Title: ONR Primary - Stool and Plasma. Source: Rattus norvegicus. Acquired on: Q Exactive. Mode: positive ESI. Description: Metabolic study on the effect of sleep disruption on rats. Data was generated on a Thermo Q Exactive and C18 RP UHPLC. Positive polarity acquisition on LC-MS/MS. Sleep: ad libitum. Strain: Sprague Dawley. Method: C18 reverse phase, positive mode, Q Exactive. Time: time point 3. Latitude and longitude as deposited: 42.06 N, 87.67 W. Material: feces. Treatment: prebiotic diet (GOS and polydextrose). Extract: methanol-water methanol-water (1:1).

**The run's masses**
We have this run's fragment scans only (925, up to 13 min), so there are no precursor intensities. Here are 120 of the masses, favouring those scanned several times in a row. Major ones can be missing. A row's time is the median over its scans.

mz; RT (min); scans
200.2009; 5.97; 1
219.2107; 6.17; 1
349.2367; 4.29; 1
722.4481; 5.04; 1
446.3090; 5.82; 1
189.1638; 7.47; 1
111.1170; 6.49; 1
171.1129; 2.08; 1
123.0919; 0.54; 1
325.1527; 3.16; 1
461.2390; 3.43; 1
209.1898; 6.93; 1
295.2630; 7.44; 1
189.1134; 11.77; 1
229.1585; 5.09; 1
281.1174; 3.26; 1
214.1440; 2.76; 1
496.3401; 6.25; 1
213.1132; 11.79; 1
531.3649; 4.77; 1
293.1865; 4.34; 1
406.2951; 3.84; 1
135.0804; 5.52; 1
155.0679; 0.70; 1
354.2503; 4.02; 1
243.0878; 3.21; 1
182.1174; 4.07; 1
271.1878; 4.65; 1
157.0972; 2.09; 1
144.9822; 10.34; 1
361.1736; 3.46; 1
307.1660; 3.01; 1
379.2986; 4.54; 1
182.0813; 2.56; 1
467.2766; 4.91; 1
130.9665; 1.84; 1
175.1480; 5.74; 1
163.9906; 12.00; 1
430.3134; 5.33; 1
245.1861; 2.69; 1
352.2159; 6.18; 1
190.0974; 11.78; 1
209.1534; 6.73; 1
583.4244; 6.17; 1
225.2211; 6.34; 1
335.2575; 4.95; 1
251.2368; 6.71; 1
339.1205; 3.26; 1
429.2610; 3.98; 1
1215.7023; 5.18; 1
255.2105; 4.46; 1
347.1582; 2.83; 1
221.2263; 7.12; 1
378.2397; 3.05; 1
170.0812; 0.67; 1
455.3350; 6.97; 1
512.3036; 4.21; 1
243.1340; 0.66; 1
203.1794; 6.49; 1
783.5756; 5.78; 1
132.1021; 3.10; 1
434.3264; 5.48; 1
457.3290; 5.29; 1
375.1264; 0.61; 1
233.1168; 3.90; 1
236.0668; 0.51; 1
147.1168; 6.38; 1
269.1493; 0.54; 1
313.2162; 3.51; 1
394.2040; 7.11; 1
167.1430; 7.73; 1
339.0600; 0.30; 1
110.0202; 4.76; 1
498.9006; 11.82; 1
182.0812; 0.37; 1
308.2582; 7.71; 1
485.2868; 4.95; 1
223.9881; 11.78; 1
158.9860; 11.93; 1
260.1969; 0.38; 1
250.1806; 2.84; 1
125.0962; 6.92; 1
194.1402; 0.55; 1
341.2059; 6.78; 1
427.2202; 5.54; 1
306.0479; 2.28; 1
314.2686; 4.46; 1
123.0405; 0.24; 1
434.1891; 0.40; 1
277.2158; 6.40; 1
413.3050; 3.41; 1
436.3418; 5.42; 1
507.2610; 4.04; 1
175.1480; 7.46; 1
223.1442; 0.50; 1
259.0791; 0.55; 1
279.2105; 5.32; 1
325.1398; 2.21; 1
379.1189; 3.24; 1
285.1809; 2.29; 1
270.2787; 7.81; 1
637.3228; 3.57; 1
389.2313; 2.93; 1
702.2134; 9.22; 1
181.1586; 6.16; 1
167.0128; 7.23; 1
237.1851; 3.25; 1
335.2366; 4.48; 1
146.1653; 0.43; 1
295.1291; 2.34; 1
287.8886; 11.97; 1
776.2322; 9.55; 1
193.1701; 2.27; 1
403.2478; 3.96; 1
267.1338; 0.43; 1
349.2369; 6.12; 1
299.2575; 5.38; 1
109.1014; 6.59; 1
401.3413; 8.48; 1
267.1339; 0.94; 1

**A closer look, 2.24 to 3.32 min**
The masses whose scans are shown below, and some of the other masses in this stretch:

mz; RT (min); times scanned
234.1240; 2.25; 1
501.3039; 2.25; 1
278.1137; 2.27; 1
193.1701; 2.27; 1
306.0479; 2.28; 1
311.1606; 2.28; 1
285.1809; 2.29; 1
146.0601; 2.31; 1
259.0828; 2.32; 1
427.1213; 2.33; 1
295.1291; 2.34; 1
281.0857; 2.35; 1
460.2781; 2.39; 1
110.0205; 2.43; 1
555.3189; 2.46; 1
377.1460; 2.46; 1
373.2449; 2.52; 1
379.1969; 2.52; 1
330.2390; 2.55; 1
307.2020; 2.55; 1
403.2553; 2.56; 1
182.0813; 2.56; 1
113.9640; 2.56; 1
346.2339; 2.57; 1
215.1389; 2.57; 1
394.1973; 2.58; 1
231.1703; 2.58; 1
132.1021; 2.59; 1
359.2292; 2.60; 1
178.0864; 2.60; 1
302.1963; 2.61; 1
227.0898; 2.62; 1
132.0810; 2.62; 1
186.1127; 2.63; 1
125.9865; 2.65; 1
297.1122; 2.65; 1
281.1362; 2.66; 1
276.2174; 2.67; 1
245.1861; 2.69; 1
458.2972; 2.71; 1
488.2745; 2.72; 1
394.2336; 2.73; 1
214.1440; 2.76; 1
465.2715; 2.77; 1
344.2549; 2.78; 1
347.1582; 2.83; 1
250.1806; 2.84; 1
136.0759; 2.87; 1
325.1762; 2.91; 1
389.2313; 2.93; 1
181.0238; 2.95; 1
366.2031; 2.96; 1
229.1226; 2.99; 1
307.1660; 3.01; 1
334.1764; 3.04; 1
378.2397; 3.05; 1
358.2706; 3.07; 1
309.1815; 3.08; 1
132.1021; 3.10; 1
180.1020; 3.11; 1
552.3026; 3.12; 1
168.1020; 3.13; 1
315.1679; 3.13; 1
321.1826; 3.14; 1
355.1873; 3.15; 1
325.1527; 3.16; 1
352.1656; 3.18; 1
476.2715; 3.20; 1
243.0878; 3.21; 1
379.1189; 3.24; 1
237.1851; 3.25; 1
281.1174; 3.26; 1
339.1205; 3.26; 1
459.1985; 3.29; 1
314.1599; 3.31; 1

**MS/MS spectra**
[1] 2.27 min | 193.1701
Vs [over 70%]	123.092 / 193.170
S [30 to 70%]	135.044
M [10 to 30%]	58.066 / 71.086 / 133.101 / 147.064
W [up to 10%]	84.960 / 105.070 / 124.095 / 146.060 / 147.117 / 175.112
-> Best ion formula, uncertain: C12H21N2+.
Assigned peaks: m/z 193.170 C12H21N2+ precursor | m/z 133.101 C10H13+ | m/z 123.092 C7H11N2+ | m/z 71.086 C5H11+ | m/z 58.066 C3H8N+

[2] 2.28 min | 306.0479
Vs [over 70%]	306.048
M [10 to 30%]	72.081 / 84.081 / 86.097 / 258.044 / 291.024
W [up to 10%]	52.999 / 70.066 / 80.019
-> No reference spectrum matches. No formula scored well. Mass differences fit CH4S to 258.044. Small ions: 86.097 C5H12N+, 84.081 C5H10N+, 72.081 C4H10N+. Possible markers: 86.097 (leucine or isoleucine immonium), 84.081 (lysine or pipecolate immonium).

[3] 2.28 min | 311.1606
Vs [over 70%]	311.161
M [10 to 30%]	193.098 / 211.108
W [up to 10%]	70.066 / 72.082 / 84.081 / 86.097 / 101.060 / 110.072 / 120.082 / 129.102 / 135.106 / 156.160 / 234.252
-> Best ion formula, uncertain: C15H23N2O5+. This ion alone may not settle the call.
Assigned peaks: m/z 311.161 C15H23N2O5+ precursor | m/z 211.108 C10H15N2O3+ | m/z 193.098 C10H13N2O2+ | m/z 129.102 C6H13N2O+ | m/z 120.082 C8H10N+ | m/z 101.060 C5H9O2+ | m/z 86.097 C5H12N+ | m/z 84.081 C5H10N+ | m/z 72.082 C4H10N+ | m/z 70.066 C4H8N+

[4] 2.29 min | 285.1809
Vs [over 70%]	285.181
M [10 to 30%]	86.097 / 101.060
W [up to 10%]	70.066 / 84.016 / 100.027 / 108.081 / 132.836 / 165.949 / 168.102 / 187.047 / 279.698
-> Best ion formula, uncertain: C14H25N2O4+. This ion alone may not settle the call.
Assigned peaks: m/z 285.181 C14H25N2O4+ precursor | m/z 168.102 C9H14NO2+ | m/z 108.081 C7H10N+ | m/z 101.060 C5H9O2+ | m/z 86.097 C5H12N+ | m/z 70.066 C4H8N+

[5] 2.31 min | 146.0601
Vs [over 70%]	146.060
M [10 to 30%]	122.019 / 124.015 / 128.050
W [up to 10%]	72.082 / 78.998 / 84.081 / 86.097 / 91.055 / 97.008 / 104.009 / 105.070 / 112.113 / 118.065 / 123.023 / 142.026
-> The ion is C9H8NO+.

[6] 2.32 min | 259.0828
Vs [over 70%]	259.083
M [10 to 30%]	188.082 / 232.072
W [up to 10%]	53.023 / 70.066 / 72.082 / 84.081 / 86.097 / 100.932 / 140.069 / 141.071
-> Likely formula C12H10N4O3 ([M+H]+, ion C12H11N4O3+). Likely class: Pteridines and derivatives. A better scan would help confirm this.
Assigned peaks: m/z 259.083 C12H11N4O3+ precursor | m/z 232.072 C11H10N3O3+ | m/z 188.082 C10H10N3O+
Structure candidates for C12H10N4O3 [M+H]+, most likely first: 8-methoxy-7-methyl-1H-benzo[g]pteridine-2,4-dione, COc1cc2nc3[nH]c(=O)[nH]c(=O)c3nc2cc1C (0.09) | 11-hydroxylumichrome, Cc1cc2nc3[nH]c(=O)[nH]c(=O)c3nc2cc1CO (0.06) | not listed (0.85)

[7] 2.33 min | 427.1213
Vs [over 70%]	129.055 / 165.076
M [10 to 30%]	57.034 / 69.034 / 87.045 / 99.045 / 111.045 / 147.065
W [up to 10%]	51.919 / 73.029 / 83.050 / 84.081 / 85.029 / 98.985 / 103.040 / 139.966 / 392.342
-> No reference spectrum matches. Ranked ion formulas (unconfirmed): C17H24NaO11+, score 0.57; C12H28O14P+, score 0.31. Top candidate: [M+Na]+ of C17H24O11. Assuming C17H24NaO11+: assigned product ions: 165.076 C6H13O5+, 147.065 C6H11O4+, 129.055 C6H9O3+, 111.045 C6H7O2+, 103.040 C4H7O3+, 99.045 C5H7O2+, 87.045 C4H7O2+, 85.029 C4H5O2+, 83.050 C5H7O+, 73.029 C3H5O2+, 69.034 C4H5O+, 57.034 C3H5O+.

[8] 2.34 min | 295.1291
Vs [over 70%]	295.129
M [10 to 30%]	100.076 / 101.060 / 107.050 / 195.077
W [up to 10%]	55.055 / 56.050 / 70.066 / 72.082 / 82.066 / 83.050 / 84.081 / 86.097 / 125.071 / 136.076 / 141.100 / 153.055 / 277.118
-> Best ion formula, uncertain: C14H19N2O5+.
Assigned peaks: m/z 295.129 C14H19N2O5+ precursor | m/z 277.118 C14H17N2O4+ | m/z 195.077 C9H11N2O3+ | m/z 153.055 C8H9O3+ | m/z 136.076 C8H10NO+ | m/z 125.071 C6H9N2O+ | m/z 107.050 C7H7O+ | m/z 101.060 C5H9O2+ | m/z 100.076 C5H10NO+ | m/z 86.097 C5H12N+ | m/z 84.081 C5H10N+ | m/z 83.050 C5H7O+ | m/z 82.066 C5H8N+ | m/z 72.082 C4H10N+ | m/z 70.066 C4H8N+ | m/z 56.050 C3H6N+ | m/z 55.055 C4H7+

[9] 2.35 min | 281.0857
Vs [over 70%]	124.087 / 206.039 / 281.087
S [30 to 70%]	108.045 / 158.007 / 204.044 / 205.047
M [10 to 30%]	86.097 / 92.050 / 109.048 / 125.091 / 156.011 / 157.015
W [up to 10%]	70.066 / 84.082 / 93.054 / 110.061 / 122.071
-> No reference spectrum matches. No formula scored well. Small ions: 124.087 C6H10N3+.

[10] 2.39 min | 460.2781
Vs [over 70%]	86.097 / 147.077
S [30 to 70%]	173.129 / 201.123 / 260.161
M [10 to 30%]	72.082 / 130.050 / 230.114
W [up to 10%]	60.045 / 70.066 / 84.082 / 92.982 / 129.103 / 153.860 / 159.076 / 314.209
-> Likely formula C20H37N5O7 ([M+H]+, ion C20H38N5O7+).
Assigned peaks: m/z 314.209 C15H28N3O4+ | m/z 260.161 C11H22N3O4+ | m/z 230.114 C9H16N3O4+ | m/z 201.123 C9H17N2O3+ | m/z 173.129 C8H17N2O2+ | m/z 159.076 C6H11N2O3+ | m/z 147.077 C5H11N2O3+ | m/z 130.050 C5H8NO3+ | m/z 129.103 C6H13N2O+ | m/z 86.097 C5H12N+ | m/z 84.082 C5H10N+ | m/z 72.082 C4H10N+ | m/z 70.066 C4H8N+ | m/z 60.045 C2H6NO+

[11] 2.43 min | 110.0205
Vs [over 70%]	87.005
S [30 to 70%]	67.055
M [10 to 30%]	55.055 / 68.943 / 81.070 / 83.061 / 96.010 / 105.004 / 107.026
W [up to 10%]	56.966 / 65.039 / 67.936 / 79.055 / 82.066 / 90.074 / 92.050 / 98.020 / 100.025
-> Likely inorganic or metal-containing ion. A better scan would help confirm this.

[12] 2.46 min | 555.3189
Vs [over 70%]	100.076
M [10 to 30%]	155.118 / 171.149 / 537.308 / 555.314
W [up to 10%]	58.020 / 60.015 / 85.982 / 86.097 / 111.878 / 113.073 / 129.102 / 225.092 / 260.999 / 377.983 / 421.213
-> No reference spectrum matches. No formula scored well. Small ions: 155.118 C8H15N2O+, 100.076 C5H10NO+, 86.097 C5H12N+.

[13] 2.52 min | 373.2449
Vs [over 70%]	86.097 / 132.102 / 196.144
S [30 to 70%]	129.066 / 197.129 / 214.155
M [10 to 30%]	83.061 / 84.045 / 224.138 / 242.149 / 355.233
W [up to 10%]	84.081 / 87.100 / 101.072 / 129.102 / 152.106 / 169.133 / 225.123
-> Likely formula C17H32N4O5 ([M+H]+, ion C17H33N4O5+).
Assigned peaks: m/z 225.123 C11H17N2O3+ | m/z 214.155 C10H20N3O2+ | m/z 197.129 C10H17N2O2+ | m/z 196.144 C10H18N3O+ | m/z 169.133 C9H17N2O+ | m/z 132.102 C6H14NO2+ | m/z 129.102 C6H13N2O+ | m/z 129.066 C5H9N2O2+ | m/z 101.072 C4H9N2O+ | m/z 86.097 C5H12N+ | m/z 84.081 C5H10N+ | m/z 84.045 C4H6NO+ | m/z 83.061 C4H7N2+
Structure candidates for C17H32N4O5 [M+H]+, most likely first: Gln-Ile-Leu, CCC(C)C(NC(=O)C(N)CCC(N)=O)C(=O)NC(CC(C)C)C(=O)O (0.08) | Gln-Leu-Ile, CCC(C)C(NC(=O)C(CC(C)C)NC(=O)C(N)CCC(N)=O)C(=O)O (0.05) | Gln-Leu-Leu, CC(C)CC(NC(=O)C(CC(C)C)NC(=O)C(N)CCC(N)=O)C(=O)O (0.05) | not listed (0.82)

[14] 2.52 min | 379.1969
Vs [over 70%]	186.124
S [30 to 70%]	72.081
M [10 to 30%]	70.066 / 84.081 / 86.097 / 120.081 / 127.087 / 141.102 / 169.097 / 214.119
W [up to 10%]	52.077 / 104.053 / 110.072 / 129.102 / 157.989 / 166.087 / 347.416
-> [M+H]+ of C18H26N4O5; a weak lead is Asn-Val-Phe, CC(C)C(NC(=O)C(N)CC(N)=O)C(=O)NC(Cc1ccccc1)C(=O)O or something close to it.
Assigned peaks: m/z 214.119 C9H16N3O3+ | m/z 186.124 C8H16N3O2+ | m/z 169.097 C8H13N2O2+ | m/z 166.087 C9H12NO2+ | m/z 141.102 C7H13N2O+ | m/z 129.102 C6H13N2O+ | m/z 127.087 C6H11N2O+ | m/z 120.081 C8H10N+ | m/z 110.072 C5H8N3+ | m/z 86.097 C5H12N+ | m/z 84.081 C5H10N+ | m/z 72.081 C4H10N+ | m/z 70.066 C4H8N+

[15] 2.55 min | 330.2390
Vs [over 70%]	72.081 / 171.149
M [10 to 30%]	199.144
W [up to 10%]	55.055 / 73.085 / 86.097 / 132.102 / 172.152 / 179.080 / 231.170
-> Likely formula C16H31N3O4 ([M+H]+, ion C16H32N3O4+).
Assigned peaks: m/z 231.170 C11H23N2O3+ | m/z 199.144 C10H19N2O2+ | m/z 171.149 C9H19N2O+ | m/z 86.097 C5H12N+ | m/z 72.081 C4H10N+
Structure candidates for C16H31N3O4 [M+H]+, most likely first: Val-Val-Leu, CC(C)CC(NC(=O)C(NC(=O)C(N)C(C)C)C(C)C)C(=O)O (0.29) | Val-Val-Ile, CCC(C)C(NC(=O)C(NC(=O)C(N)C(C)C)C(C)C)C(=O)O (0.18) | not listed (0.53)

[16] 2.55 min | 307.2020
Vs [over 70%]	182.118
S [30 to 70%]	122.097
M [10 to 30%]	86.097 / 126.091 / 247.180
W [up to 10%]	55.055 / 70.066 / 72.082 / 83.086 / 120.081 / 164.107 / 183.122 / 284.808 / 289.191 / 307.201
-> Best ion formula, uncertain: C17H27N2O3+.
Assigned peaks: m/z 307.201 C17H27N2O3+ precursor | m/z 247.180 C15H23N2O+ | m/z 182.118 C10H16NO2+ | m/z 164.107 C10H14NO+ | m/z 126.091 C7H12NO+ | m/z 122.097 C8H12N+ | m/z 86.097 C5H12N+ | m/z 83.086 C6H11+ | m/z 70.066 C4H8N+

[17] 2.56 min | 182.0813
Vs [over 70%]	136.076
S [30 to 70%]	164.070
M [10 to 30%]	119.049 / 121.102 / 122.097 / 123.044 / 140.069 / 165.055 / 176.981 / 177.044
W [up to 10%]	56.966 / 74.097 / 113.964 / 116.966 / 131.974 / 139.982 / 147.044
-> Likely formula C9H11NO3 ([M+H]+, ion C9H12NO3+).
Assigned peaks: m/z 165.055 C9H9O3+ | m/z 164.070 C9H10NO2+ | m/z 147.044 C9H7O2+ | m/z 136.076 C8H10NO+ | m/z 123.044 C7H7O2+ | m/z 119.049 C8H7O+

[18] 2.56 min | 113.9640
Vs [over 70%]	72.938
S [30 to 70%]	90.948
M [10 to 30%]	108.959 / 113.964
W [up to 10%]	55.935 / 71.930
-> Likely iron adduct ion: FeC2H4NO+.

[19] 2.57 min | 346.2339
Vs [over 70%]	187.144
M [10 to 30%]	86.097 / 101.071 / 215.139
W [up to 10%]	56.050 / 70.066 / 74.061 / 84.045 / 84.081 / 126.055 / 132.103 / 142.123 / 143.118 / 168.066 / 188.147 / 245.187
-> [M+H]+ of C16H31N3O5; a weak lead is Thr-Ile-Leu, CCC(C)C(NC(=O)C(N)C(C)O)C(=O)NC(CC(C)C)C(=O)O or something close to it.
Assigned peaks: m/z 215.139 C10H19N2O3+ | m/z 187.144 C9H19N2O2+ | m/z 168.066 C8H10NO3+ | m/z 143.118 C7H15N2O+ | m/z 142.123 C8H16NO+ | m/z 126.055 C6H8NO2+ | m/z 101.071 C4H9N2O+ | m/z 86.097 C5H12N+ | m/z 84.045 C4H6NO+ | m/z 74.061 C3H8NO+
Structure candidates for C16H31N3O5 [M+H]+, most likely first: Thr-Ile-Leu, CCC(C)C(NC(=O)C(N)C(C)O)C(=O)NC(CC(C)C)C(=O)O (0.09) | Thr-Ile-Ile, CCC(C)C(NC(=O)C(NC(=O)C(N)C(C)O)C(C)CC)C(=O)O (0.05) | Thr-Leu-Leu, CC(C)CC(NC(=O)C(CC(C)C)NC(=O)C(N)C(C)O)C(=O)O (0.05) | Thr-Leu-Ile, CCC(C)C(NC(=O)C(CC(C)C)NC(=O)C(N)C(C)O)C(=O)O (0.04) | not listed (0.77)

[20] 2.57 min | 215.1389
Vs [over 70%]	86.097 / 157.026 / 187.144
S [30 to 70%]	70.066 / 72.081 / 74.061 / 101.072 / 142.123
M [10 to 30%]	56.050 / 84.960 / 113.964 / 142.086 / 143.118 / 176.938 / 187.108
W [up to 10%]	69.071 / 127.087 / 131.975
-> Likely formula C10H18N2O3 ([M+H]+, ion C10H19N2O3+).
Assigned peaks: m/z 187.144 C9H19N2O2+ | m/z 187.108 C8H15N2O3+ | m/z 143.118 C7H15N2O+ | m/z 142.123 C8H16NO+ | m/z 142.086 C7H12NO2+ | m/z 127.087 C6H11N2O+ | m/z 101.072 C4H9N2O+ | m/z 86.097 C5H12N+ | m/z 74.061 C3H8NO+ | m/z 72.081 C4H10N+ | m/z 70.066 C4H8N+ | m/z 69.071 C5H9+ | m/z 56.050 C3H6N+
Structure candidates, most likely first: Thr-Ile, CCC(C)C(NC(=O)C(N)C(C)O)C(=O)O as [M+H-H2O]+ (0.13) | CC(C)CC1NC(=O)C(C(C)O)NC1=O as [M+H]+ (0.09) | 3-butan-2-yl-6-(1-hydroxyethyl)piperazine-2,5-dione, CCC(C)C1NC(=O)C(C(C)O)NC1=O as [M+H]+ (in silico) (0.07) | not listed (0.71)

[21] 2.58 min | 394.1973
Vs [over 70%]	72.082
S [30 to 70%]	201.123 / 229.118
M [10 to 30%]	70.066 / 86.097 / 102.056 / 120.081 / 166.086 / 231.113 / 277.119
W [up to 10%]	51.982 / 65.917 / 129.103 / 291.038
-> [M+H]+ of C19H27N3O6; a weak lead is Val-Glu-Phe, CC(C)C(N)C(=O)NC(CCC(=O)O)C(=O)NC(Cc1ccccc1)C(=O)O or something close to it. Likely class: Carboxylic acids and derivatives.
Assigned peaks: m/z 277.119 C14H17N2O4+ | m/z 231.113 C13H15N2O2+ | m/z 229.118 C10H17N2O4+ | m/z 201.123 C9H17N2O3+ | m/z 166.086 C9H12NO2+ | m/z 129.103 C6H13N2O+ | m/z 120.081 C8H10N+ | m/z 102.056 C4H8NO2+ | m/z 86.097 C5H12N+ | m/z 72.082 C4H10N+ | m/z 70.066 C4H8N+

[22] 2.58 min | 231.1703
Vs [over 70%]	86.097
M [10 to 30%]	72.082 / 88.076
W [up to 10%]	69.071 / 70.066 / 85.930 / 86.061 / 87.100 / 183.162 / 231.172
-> [M+H]+ of C11H22N2O3; a weak lead is H-Ile-Val-OH, CCC(C)C(N)C(=O)NC(C(=O)O)C(C)C or something close to it. Likely class: Carboxylic acids and derivatives.
Assigned peaks: m/z 231.172 C11H23N2O3+ precursor | m/z 88.076 C4H10NO+ | m/z 86.097 C5H12N+ | m/z 86.061 C4H8NO+ | m/z 72.082 C4H10N+ | m/z 70.066 C4H8N+ | m/z 69.071 C5H9+

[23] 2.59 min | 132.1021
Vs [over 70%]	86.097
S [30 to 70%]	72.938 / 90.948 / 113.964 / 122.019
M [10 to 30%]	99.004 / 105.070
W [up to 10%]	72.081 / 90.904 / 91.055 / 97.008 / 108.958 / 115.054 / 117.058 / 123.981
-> [M+H]+ of C6H13NO2; a weak lead is Leucine, CC(C)CC(N)C(=O)O or something close to it.

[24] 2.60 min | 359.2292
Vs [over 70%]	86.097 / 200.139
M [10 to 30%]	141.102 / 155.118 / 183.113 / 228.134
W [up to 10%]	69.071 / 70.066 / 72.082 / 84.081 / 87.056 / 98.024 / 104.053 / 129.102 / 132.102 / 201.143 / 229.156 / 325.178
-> [M+H]+ of C16H30N4O5; a weak lead is Asn-Leu-Ile, CCC(C)C(NC(=O)C(CC(C)C)NC(=O)C(N)CC(N)=O)C(=O)O or something close to it. Likely class: Polypeptides.
Assigned peaks: m/z 229.156 C11H21N2O3+ | m/z 200.139 C9H18N3O2+ | m/z 183.113 C9H15N2O2+ | m/z 155.118 C8H15N2O+ | m/z 141.102 C7H13N2O+ | m/z 132.102 C6H14NO2+ | m/z 87.056 C3H7N2O+ | m/z 86.097 C5H12N+ | m/z 72.082 C4H10N+ | m/z 70.066 C4H8N+

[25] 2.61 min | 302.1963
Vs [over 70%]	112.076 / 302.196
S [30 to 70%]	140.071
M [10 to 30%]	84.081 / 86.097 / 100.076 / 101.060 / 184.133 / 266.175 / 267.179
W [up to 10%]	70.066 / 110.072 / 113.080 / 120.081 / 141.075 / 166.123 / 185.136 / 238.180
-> Likely formula C15H27NO5 ([M+H]+, ion C15H28NO5+).
Assigned peaks: m/z 302.196 C15H28NO5+ precursor | m/z 266.175 C15H24NO3+ | m/z 238.180 C14H24NO2+ | m/z 184.133 C10H18NO2+ | m/z 166.123 C10H16NO+ | m/z 140.071 C7H10NO2+ | m/z 120.081 C8H10N+ | m/z 112.076 C6H10NO+ | m/z 101.060 C5H9O2+ | m/z 100.076 C5H10NO+ | m/z 86.097 C5H12N+ | m/z 84.081 C5H10N+ | m/z 70.066 C4H8N+

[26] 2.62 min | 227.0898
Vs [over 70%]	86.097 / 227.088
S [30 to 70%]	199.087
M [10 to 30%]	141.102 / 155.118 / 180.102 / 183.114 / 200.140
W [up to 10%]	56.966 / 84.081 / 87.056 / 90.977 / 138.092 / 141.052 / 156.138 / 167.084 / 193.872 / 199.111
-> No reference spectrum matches. No formula scored well. Small ions: 87.056 C3H7N2O+.

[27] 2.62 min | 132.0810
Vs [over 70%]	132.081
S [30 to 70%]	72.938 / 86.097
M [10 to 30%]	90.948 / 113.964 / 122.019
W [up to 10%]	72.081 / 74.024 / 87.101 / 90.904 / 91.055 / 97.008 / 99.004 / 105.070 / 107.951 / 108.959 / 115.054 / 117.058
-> Best ion formula, uncertain: C9H10N+. Some main peaks are unassigned, so the spectrum may be mixed.

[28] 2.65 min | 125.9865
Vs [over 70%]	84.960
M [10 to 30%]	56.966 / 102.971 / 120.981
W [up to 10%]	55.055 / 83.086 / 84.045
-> Likely calcium adduct ion: CaC3H4NO2+.

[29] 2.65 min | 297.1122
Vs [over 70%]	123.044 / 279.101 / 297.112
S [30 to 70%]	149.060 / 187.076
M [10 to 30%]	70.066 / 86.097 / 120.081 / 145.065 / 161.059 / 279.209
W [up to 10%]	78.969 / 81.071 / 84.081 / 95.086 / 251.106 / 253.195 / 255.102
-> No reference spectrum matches. No formula scored well. Small ions: 123.044 C7H7O2+, 120.081 C8H10N+, 86.097 C5H12N+, 84.081 C5H10N+, 70.066 C4H8N+. Possible markers: 86.097 (leucine or isoleucine immonium).

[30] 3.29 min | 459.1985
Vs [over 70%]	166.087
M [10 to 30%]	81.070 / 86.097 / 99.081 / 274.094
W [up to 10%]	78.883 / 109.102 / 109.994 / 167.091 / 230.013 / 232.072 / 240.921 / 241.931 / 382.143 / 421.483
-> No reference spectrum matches. No formula scored well. Small ions: 109.102 C8H13+, 99.081 C6H11O+, 86.097 C5H12N+, 81.070 C6H9+. Possible markers: 86.097 (leucine or isoleucine immonium).

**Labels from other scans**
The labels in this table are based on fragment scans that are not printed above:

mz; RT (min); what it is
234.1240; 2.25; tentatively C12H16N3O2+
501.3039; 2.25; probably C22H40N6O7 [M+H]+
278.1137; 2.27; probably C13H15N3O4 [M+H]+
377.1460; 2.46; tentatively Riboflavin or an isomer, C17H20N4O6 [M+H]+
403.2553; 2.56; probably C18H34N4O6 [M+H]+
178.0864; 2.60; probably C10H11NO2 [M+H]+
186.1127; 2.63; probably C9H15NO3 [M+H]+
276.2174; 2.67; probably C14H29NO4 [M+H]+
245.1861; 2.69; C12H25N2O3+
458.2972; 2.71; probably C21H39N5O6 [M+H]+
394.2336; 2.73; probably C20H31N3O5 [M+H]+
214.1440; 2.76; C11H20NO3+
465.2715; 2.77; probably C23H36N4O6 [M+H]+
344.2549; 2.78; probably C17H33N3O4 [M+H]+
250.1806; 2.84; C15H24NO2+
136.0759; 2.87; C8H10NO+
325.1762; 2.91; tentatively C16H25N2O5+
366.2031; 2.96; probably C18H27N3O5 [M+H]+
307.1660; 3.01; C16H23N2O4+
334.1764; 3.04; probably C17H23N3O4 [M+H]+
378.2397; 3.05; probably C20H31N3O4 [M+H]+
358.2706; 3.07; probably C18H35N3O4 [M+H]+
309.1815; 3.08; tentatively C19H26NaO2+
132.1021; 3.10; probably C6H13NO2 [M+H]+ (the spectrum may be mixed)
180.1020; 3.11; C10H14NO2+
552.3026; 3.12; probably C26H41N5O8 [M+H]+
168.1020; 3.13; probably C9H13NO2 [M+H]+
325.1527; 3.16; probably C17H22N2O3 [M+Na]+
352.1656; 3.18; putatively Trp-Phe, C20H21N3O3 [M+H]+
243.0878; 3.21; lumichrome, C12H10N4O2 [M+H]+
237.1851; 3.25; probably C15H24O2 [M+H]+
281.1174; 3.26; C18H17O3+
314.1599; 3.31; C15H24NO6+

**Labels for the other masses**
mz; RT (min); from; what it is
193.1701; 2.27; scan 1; tentatively C12H21N2+
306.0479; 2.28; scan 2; unlabelled
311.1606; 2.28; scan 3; tentatively C15H23N2O5+
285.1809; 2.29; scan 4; tentatively C14H25N2O4+
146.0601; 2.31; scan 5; probably C9H8NO+
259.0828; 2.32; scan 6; probably C12H10N4O3 [M+H]+
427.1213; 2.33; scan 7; unlabelled
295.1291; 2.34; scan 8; tentatively C14H19N2O5+
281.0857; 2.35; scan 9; unlabelled
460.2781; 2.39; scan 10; probably C20H37N5O7 [M+H]+
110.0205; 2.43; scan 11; probably an inorganic or metal-containing ion
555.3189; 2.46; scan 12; unlabelled
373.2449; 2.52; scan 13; probably C17H32N4O5 [M+H]+
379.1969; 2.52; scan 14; tentatively Asn-Val-Phe or an isomer, C18H26N4O5 [M+H]+
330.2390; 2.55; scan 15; probably C16H31N3O4 [M+H]+
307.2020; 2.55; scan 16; tentatively C17H27N2O3+
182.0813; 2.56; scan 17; probably C9H11NO3 [M+H]+
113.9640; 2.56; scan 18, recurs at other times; probably an iron adduct ion (perhaps background, or a peak's tail)
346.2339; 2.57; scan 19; tentatively Thr-Ile-Leu or an isomer, C16H31N3O5 [M+H]+
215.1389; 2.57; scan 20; probably C10H18N2O3 [M+H]+
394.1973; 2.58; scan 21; tentatively Val-Glu-Phe or an isomer, C19H27N3O6 [M+H]+
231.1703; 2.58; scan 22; tentatively H-Ile-Val-OH or an isomer, C11H22N2O3 [M+H]+
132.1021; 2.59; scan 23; tentatively Leucine or an isomer, C6H13NO2 [M+H]+
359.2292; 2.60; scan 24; tentatively Asn-Leu-Ile or an isomer, C16H30N4O5 [M+H]+
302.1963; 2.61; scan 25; probably C15H27NO5 [M+H]+
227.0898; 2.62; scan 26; unlabelled
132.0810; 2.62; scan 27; tentatively C9H10N+ (the spectrum may be mixed)
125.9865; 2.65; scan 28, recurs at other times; probably a calcium adduct ion (perhaps background, or a peak's tail)
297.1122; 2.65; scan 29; unlabelled
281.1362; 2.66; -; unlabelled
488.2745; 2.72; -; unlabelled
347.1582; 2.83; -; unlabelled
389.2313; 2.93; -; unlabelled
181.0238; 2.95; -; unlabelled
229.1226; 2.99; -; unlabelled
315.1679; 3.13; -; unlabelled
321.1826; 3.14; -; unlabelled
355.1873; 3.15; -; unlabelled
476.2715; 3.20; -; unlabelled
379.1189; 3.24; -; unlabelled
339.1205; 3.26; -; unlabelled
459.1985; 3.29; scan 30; unlabelled